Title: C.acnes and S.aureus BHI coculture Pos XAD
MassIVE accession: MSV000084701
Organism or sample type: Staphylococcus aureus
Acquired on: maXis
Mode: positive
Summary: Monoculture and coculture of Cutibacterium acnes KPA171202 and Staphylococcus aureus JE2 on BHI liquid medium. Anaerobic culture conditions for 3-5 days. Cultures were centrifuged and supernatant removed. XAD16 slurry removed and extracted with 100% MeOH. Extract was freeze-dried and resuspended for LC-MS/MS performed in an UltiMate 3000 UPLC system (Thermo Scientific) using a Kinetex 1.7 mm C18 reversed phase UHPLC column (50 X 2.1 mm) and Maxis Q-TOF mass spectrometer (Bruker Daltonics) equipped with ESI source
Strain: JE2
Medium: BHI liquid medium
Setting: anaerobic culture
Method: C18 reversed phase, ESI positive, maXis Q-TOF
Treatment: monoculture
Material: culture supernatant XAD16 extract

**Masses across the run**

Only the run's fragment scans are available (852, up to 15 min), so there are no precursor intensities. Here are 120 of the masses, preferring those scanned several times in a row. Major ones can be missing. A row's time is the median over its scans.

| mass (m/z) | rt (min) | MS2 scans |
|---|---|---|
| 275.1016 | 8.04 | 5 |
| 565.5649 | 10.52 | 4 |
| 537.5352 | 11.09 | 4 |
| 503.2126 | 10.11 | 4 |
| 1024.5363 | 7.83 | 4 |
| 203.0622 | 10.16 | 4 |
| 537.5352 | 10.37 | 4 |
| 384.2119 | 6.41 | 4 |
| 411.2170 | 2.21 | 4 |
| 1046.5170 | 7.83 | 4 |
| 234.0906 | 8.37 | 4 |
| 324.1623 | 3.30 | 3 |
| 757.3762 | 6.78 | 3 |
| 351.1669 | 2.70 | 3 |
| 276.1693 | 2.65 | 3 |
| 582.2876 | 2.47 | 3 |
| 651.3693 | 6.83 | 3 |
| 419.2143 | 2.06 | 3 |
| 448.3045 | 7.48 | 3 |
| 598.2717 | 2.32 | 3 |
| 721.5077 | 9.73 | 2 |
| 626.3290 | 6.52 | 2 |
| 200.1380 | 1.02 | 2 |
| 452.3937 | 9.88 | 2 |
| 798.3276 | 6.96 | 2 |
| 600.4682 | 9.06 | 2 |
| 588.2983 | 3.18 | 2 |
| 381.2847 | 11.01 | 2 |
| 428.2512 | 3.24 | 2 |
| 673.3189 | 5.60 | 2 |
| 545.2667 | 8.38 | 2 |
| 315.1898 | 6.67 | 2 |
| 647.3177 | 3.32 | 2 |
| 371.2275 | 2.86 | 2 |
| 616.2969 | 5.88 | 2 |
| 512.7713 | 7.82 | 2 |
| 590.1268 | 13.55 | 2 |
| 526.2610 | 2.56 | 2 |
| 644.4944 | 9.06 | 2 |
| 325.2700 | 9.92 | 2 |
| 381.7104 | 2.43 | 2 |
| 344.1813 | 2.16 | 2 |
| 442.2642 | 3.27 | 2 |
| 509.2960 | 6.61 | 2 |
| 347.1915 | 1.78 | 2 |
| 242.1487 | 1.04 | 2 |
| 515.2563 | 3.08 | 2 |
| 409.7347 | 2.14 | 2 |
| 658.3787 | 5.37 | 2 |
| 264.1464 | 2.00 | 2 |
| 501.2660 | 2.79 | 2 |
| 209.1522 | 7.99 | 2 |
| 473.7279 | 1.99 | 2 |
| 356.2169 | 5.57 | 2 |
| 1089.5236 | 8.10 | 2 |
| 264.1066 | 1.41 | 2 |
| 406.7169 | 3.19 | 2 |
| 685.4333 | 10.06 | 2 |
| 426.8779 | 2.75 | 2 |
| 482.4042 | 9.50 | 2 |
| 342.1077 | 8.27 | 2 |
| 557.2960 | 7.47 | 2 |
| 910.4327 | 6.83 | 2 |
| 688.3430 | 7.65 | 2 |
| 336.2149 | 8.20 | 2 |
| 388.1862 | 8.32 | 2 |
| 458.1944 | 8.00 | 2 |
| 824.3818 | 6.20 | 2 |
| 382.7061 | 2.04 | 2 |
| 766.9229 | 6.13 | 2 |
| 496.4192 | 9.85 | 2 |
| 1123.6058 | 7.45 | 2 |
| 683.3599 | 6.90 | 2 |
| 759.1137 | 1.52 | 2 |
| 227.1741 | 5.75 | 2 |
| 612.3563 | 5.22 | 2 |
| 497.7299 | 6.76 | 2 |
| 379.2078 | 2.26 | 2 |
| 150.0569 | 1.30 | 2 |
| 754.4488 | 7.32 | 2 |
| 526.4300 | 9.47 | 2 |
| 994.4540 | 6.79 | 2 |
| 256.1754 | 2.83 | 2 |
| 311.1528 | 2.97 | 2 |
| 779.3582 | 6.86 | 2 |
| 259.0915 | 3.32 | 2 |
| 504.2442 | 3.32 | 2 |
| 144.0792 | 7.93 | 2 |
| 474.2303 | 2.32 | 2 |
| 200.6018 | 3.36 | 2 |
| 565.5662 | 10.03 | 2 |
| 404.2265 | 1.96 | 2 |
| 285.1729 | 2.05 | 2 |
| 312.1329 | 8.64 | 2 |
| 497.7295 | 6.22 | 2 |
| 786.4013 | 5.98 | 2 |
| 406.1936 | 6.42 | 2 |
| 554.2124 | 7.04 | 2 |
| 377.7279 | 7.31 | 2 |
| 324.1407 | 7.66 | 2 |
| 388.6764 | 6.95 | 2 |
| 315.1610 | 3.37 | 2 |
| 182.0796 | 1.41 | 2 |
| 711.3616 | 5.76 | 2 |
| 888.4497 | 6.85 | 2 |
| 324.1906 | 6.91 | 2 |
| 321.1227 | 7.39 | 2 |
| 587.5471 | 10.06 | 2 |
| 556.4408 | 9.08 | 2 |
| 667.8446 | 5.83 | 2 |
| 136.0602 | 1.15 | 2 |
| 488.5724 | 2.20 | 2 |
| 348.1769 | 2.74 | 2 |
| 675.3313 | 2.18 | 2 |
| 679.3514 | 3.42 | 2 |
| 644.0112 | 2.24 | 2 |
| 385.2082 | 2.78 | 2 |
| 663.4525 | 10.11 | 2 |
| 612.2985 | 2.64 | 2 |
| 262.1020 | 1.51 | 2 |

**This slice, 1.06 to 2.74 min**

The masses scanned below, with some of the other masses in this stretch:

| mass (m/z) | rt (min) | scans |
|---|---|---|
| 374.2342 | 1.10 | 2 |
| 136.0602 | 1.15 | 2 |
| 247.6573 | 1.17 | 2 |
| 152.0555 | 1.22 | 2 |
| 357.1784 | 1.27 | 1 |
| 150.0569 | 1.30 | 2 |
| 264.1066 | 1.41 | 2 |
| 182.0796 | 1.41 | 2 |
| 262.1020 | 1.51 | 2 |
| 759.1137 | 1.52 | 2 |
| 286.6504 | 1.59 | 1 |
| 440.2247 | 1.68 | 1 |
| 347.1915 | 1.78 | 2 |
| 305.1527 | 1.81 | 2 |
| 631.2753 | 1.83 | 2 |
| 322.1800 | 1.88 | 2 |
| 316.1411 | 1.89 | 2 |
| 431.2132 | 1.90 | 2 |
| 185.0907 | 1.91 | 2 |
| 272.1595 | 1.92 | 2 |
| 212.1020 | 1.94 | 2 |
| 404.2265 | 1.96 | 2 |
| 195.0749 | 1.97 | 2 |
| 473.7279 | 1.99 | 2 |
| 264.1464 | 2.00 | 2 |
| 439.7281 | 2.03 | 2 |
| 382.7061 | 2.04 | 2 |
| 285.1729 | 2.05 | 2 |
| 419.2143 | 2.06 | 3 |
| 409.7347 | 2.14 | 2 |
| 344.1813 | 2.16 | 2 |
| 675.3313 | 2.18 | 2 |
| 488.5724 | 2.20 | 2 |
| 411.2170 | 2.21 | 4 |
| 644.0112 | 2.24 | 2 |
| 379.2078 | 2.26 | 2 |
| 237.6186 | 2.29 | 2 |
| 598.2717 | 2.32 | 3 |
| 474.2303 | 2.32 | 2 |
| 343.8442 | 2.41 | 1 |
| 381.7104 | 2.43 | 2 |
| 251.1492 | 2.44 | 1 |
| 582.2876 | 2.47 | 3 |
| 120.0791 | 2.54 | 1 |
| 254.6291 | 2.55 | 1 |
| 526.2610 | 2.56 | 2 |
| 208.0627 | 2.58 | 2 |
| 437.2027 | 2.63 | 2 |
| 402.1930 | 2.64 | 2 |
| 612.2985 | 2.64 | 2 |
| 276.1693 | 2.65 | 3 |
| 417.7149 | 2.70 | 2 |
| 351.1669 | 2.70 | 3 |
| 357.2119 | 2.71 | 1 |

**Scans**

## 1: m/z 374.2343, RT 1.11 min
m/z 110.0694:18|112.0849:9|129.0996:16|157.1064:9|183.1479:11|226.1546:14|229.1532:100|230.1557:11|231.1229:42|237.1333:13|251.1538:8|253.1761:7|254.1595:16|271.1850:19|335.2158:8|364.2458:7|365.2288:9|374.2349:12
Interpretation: Small ions: 157.1064 C6H13N4O+.

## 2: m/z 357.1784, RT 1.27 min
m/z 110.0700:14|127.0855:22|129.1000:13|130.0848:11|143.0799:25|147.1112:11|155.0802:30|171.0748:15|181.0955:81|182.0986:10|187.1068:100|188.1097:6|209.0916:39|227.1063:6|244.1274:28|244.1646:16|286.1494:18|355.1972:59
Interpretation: Small ions: 147.1112 C6H15N2O2+, 143.0799 C6H11N2O2+.

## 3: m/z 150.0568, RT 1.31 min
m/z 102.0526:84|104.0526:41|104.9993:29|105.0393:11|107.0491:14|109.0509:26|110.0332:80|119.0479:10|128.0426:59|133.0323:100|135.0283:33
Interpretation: Precursor loses C2H7N to 104.9993, CH4S to 102.0526. Small ions: 107.0491 C7H7O+.

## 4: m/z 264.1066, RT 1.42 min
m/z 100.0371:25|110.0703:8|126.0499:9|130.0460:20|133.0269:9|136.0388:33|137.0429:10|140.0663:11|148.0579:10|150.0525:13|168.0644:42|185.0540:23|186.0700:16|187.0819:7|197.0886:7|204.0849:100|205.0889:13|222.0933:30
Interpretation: Likely formula C10H17NO7 ([M+H]+, ion C10H18NO7+). Estimated probability 0.78.
Assigned peaks: 133.0269 C8H5O2+; 136.0388 C7H6NO2+; 148.0579 C5H10NO4+; 150.0525 C8H8NO2+; 168.0644 C8H10NO3+; 204.0849 C8H14NO5+ (C2H4O2 lost)

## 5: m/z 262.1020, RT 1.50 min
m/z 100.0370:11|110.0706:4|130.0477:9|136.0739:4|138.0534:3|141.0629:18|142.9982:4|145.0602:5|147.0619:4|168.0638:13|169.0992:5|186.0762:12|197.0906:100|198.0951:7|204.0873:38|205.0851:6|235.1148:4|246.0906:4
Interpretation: Likely formula C9H15N3O6 ([M+H]+, ion C9H16N3O6+).

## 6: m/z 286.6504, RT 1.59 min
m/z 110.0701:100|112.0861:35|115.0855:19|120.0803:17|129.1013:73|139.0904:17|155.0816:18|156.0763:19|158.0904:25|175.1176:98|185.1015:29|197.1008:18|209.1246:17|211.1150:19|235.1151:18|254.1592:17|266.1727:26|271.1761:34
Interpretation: Unassigned.

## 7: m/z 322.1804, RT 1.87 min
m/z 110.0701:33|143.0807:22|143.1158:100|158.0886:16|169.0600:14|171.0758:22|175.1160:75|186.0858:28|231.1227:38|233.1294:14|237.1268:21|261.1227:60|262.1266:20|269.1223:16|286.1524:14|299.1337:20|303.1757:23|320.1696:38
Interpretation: Unknown.

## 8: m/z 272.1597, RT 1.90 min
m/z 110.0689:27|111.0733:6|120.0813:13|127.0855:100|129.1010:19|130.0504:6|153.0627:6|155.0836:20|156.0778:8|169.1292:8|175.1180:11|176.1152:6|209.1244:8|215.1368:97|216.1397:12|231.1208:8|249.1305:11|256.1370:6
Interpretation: Tentatively Gly-Pro-Val, CC(C)C(NC(=O)C1CCCN1C(=O)CN)C(=O)O or a related isomer (C12H21N3O4, [M+H]+). Estimated probability 0.63.
Assigned peaks: 127.0855 C6H11N2O+; 129.1010 C6H13N2O+; 215.1368 C10H19N2O3+ (C2H3NO lost)

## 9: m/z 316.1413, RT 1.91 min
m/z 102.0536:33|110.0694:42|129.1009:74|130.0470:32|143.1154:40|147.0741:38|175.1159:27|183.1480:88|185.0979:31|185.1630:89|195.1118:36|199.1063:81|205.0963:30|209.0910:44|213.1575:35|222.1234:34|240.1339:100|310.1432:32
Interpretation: Formula candidates: C13H23N3O4P+ 0.11. Small ions: 147.0741 C5H11N2O3+, 102.0536 C4H8NO2+.

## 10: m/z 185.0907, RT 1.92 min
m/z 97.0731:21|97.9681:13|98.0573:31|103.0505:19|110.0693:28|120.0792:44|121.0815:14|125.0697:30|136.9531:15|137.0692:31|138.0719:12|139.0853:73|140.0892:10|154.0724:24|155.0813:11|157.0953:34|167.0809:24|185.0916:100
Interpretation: Tentative composition C8H13N2O3+.

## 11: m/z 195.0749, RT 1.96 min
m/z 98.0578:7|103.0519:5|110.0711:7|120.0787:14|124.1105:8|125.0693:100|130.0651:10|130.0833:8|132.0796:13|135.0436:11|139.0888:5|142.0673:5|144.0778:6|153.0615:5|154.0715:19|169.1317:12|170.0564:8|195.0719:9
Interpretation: Tentative composition C9H11N2O3+. Estimated probability 0.66.
Assigned peaks: 120.0787 C8H10N+ (CHNO3 lost); 125.0693 C6H9N2O+ (C3H2O2 lost); 135.0436 C8H7O2+ (CH4N2O lost); 154.0715 C7H10N2O2+•

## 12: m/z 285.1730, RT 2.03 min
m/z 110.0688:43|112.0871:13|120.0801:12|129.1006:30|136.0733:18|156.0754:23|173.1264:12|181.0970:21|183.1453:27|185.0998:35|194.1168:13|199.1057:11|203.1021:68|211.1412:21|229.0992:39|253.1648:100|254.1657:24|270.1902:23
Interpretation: Small ions: 120.0801 C8H10N+.

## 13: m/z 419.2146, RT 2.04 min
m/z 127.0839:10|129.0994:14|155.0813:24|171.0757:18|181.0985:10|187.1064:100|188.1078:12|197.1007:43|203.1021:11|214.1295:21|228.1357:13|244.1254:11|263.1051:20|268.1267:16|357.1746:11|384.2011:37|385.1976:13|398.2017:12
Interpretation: Not annotated.

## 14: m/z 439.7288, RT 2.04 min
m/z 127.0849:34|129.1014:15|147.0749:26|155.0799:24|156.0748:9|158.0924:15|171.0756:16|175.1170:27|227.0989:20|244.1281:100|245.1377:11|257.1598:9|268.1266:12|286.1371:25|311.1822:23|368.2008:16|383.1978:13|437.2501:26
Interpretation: Small ions: 156.0748 C6H10N3O2+.

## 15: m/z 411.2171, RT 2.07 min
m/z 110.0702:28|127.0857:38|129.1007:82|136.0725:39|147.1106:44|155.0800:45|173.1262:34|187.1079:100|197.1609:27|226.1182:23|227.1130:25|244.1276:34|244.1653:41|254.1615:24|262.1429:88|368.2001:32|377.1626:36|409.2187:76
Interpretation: Small ions: 147.1106 C6H15N2O2+.

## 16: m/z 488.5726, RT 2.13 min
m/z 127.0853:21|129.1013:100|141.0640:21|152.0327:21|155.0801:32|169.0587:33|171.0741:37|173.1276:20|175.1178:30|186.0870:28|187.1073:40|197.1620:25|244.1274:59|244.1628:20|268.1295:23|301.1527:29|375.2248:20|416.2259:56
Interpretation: Small ions: 169.0587 C7H9N2O3+, 141.0640 C6H9N2O2+.

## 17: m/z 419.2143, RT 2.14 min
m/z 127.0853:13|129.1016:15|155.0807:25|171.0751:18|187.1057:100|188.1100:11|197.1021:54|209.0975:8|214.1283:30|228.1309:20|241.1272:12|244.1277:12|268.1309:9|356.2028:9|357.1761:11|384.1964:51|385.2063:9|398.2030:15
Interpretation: Small ions: 129.1016 C6H13N2O+.

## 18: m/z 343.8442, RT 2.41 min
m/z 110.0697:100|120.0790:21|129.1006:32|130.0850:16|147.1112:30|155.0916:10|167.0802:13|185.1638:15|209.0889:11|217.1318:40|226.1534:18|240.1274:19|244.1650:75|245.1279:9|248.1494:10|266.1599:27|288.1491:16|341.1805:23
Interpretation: Small ions: 110.0697 C5H8N3+. Commonly read as 110.0697 (histidine immonium), though other structures fit.

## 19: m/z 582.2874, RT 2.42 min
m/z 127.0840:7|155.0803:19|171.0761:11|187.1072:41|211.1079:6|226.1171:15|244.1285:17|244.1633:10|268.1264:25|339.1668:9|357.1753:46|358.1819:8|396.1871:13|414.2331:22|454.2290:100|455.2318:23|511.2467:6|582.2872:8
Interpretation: Likely formula C25H39N7O9 ([M+H]+, ion C25H40N7O9+). Estimated probability 0.76.
Possible structures for C25H39N7O9 [M+H]+ (probability): CC(N)C(=O)NCC(=O)N1CCCC1C(=O)N1CC(O)CC1C(=O)NCC(=O)N1CCCC1C(=O)NC(C)C(=O)O (in silico): 0.16; none of these: 0.84
Assigned peaks: 155.0803 C7H11N2O2+; 187.1072 C8H15N2O3+; 226.1171 C10H16N3O3+; 244.1633 C11H22N3O3+; 339.1668 C20H23N2O3+; 396.1871 C22H26N3O4+; 511.2467 C22H35N6O8+ (C3H5NO lost); 582.2872 precursor

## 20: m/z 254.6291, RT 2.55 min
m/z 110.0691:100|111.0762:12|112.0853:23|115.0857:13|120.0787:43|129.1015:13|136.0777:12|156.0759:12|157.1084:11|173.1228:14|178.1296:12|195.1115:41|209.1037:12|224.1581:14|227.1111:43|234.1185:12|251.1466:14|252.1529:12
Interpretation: Not annotated.

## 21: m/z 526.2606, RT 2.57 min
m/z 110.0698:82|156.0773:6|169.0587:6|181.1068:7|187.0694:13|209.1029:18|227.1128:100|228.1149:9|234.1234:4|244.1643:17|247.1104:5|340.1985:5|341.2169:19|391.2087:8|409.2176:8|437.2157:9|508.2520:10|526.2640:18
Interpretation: Tentatively CC(C)CC(NC(=O)CNC(=O)C(N)CCC(=O)O)C(=O)NC(Cc1cnc[nH]1)C(=O)NC(C)C(=O)O or a related isomer (C22H35N7O8, [M+H]+). Estimated probability 0.52. Class: Polypeptides.
Possible structures for C22H35N7O8 [M+H]+ (probability): CC(C)CC(NC(=O)CNC(=O)C(N)CCC(=O)O)C(=O)NC(Cc1cnc[nH]1)C(=O)NC(C)C(=O)O: 0.24; CCC(C)C(NC(=O)CNC(=O)C(N)CCC(=O)O)C(=O)NC(Cc1cnc[nH]1)C(=O)NC(C)C(=O)O (in silico): 0.03; none of these: 0.73
Assigned peaks: 110.0698 C5H8N3+; 169.0587 C7H9N2O3+; 181.1068 C8H13N4O+; 187.0694 C7H11N2O4+; 227.1128 C9H15N4O3+; 244.1643 C11H22N3O3+; 340.1985 C20H26N3O2+; 409.2176 C18H29N6O5+

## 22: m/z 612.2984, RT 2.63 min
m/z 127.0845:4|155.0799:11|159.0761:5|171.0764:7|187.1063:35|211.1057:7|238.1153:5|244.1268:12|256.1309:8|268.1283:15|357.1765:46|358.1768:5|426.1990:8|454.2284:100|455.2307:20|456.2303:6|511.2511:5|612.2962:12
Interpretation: Tentative composition C26H42N7O10+. Estimated probability 0.68.
Assigned peaks: 155.0799 C7H11N2O2+; 187.1063 C8H15N2O3+; 211.1057 C10H15N2O3+; 238.1153 C11H16N3O3+; 256.1309 C16H18NO2+; 357.1765 C20H25N2O4+; 426.1990 C23H28N3O5+; 612.2962 precursor

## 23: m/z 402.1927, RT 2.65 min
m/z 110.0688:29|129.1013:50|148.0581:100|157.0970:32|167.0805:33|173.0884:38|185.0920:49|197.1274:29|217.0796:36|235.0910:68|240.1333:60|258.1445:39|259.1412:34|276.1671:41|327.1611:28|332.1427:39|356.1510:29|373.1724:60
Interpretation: Precursor loses C2H6O to 356.1510, C2H5NO2 to 327.1611.

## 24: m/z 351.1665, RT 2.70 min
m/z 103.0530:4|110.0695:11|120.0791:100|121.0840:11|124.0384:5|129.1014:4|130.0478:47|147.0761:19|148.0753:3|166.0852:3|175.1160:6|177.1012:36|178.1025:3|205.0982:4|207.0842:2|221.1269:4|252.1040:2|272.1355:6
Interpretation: Tentatively Gly-Phe-Gln, NCC(=O)NC(Cc1ccccc1)C(=O)NC(CCC(N)=O)C(=O)O or a related isomer (C16H22N4O5, [M+H]+). Estimated probability 0.69.
Assigned peaks: 103.0530 C8H7+; 110.0695 C5H8N3+; 120.0791 C8H10N+; 124.0384 C6H6NO2+; 130.0478 C5H8NO3+; 147.0761 C5H11N2O3+; 177.1012 C10H13N2O+; 272.1355 C15H18N3O2+ (CH5NO3 lost)

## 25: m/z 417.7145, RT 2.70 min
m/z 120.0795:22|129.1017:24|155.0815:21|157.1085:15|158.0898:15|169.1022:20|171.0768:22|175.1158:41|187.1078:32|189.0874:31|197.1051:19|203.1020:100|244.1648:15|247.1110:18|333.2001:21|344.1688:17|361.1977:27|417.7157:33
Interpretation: Small ions: 129.1017 C6H13N2O+, 120.0795 C8H10N+. Commonly read as 120.0795 (phenylalanine immonium), though other structures fit.

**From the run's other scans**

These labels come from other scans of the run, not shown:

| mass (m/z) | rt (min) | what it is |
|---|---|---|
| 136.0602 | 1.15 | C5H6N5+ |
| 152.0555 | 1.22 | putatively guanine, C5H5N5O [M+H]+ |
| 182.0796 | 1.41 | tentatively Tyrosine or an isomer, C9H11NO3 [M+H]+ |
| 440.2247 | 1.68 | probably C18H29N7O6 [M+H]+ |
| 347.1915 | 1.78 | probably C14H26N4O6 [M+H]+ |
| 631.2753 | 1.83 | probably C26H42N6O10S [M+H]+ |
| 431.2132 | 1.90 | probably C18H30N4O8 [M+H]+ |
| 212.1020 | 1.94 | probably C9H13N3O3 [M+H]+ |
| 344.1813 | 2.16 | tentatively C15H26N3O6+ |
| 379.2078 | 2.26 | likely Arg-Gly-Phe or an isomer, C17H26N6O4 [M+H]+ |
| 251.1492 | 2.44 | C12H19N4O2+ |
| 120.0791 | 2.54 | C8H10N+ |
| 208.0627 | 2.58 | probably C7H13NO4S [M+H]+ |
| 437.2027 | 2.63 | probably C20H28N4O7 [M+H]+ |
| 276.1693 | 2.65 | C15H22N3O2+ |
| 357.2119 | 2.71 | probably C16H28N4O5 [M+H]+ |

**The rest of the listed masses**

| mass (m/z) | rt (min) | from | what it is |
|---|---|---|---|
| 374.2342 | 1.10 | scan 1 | unknown |
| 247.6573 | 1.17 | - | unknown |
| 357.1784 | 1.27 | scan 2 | unknown |
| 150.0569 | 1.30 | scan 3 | unknown |
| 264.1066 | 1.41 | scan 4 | probably C10H17NO7 [M+H]+ |
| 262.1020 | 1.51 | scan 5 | probably C9H15N3O6 [M+H]+ |
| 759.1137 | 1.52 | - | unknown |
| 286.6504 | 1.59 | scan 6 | unknown |
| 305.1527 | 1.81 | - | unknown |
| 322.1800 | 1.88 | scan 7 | unknown |
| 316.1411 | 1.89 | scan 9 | unknown |
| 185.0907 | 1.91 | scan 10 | tentatively C8H13N2O3+ |
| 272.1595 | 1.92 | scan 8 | tentatively Gly-Pro-Val or an isomer, C12H21N3O4 [M+H]+ |
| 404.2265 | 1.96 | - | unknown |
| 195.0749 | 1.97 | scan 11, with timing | probably [M+H-NH3]+ of the molecule that gives 212.1020 (C9H13N3O3) |
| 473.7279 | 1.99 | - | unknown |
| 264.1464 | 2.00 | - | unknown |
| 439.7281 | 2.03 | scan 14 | unknown |
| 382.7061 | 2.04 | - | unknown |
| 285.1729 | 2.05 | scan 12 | unknown |
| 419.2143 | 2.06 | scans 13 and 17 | unknown |
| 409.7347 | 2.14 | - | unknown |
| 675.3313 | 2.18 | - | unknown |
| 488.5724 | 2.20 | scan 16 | unknown |
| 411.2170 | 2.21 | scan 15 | unknown |
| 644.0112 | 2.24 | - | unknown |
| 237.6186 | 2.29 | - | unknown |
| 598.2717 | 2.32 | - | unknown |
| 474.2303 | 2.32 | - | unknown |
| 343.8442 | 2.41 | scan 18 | unknown |
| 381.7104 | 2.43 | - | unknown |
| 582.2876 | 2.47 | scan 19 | probably C25H39N7O9 [M+H]+ |
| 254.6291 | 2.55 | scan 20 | unknown |
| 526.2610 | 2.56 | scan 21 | tentatively CC(C)CC(NC(=O)CNC(=O)C(N)CCC(=O)O)C(=O)NC(Cc1cnc[nH]1)C(=O)NC(C)C(=O)O or an isomer, C22H35N7O8 [M+H]+ |
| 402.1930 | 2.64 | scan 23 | unknown |
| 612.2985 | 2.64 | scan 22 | tentatively C26H42N7O10+ |
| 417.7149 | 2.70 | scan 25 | unknown |
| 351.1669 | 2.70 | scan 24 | tentatively Gly-Phe-Gln or an isomer, C16H22N4O5 [M+H]+ |

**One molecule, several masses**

- At 1.94 min, 2 masses probably come from one molecule, C9H13N3O3: 212.1020 [M+H]+ and 195.0749 [M+H-NH3]+.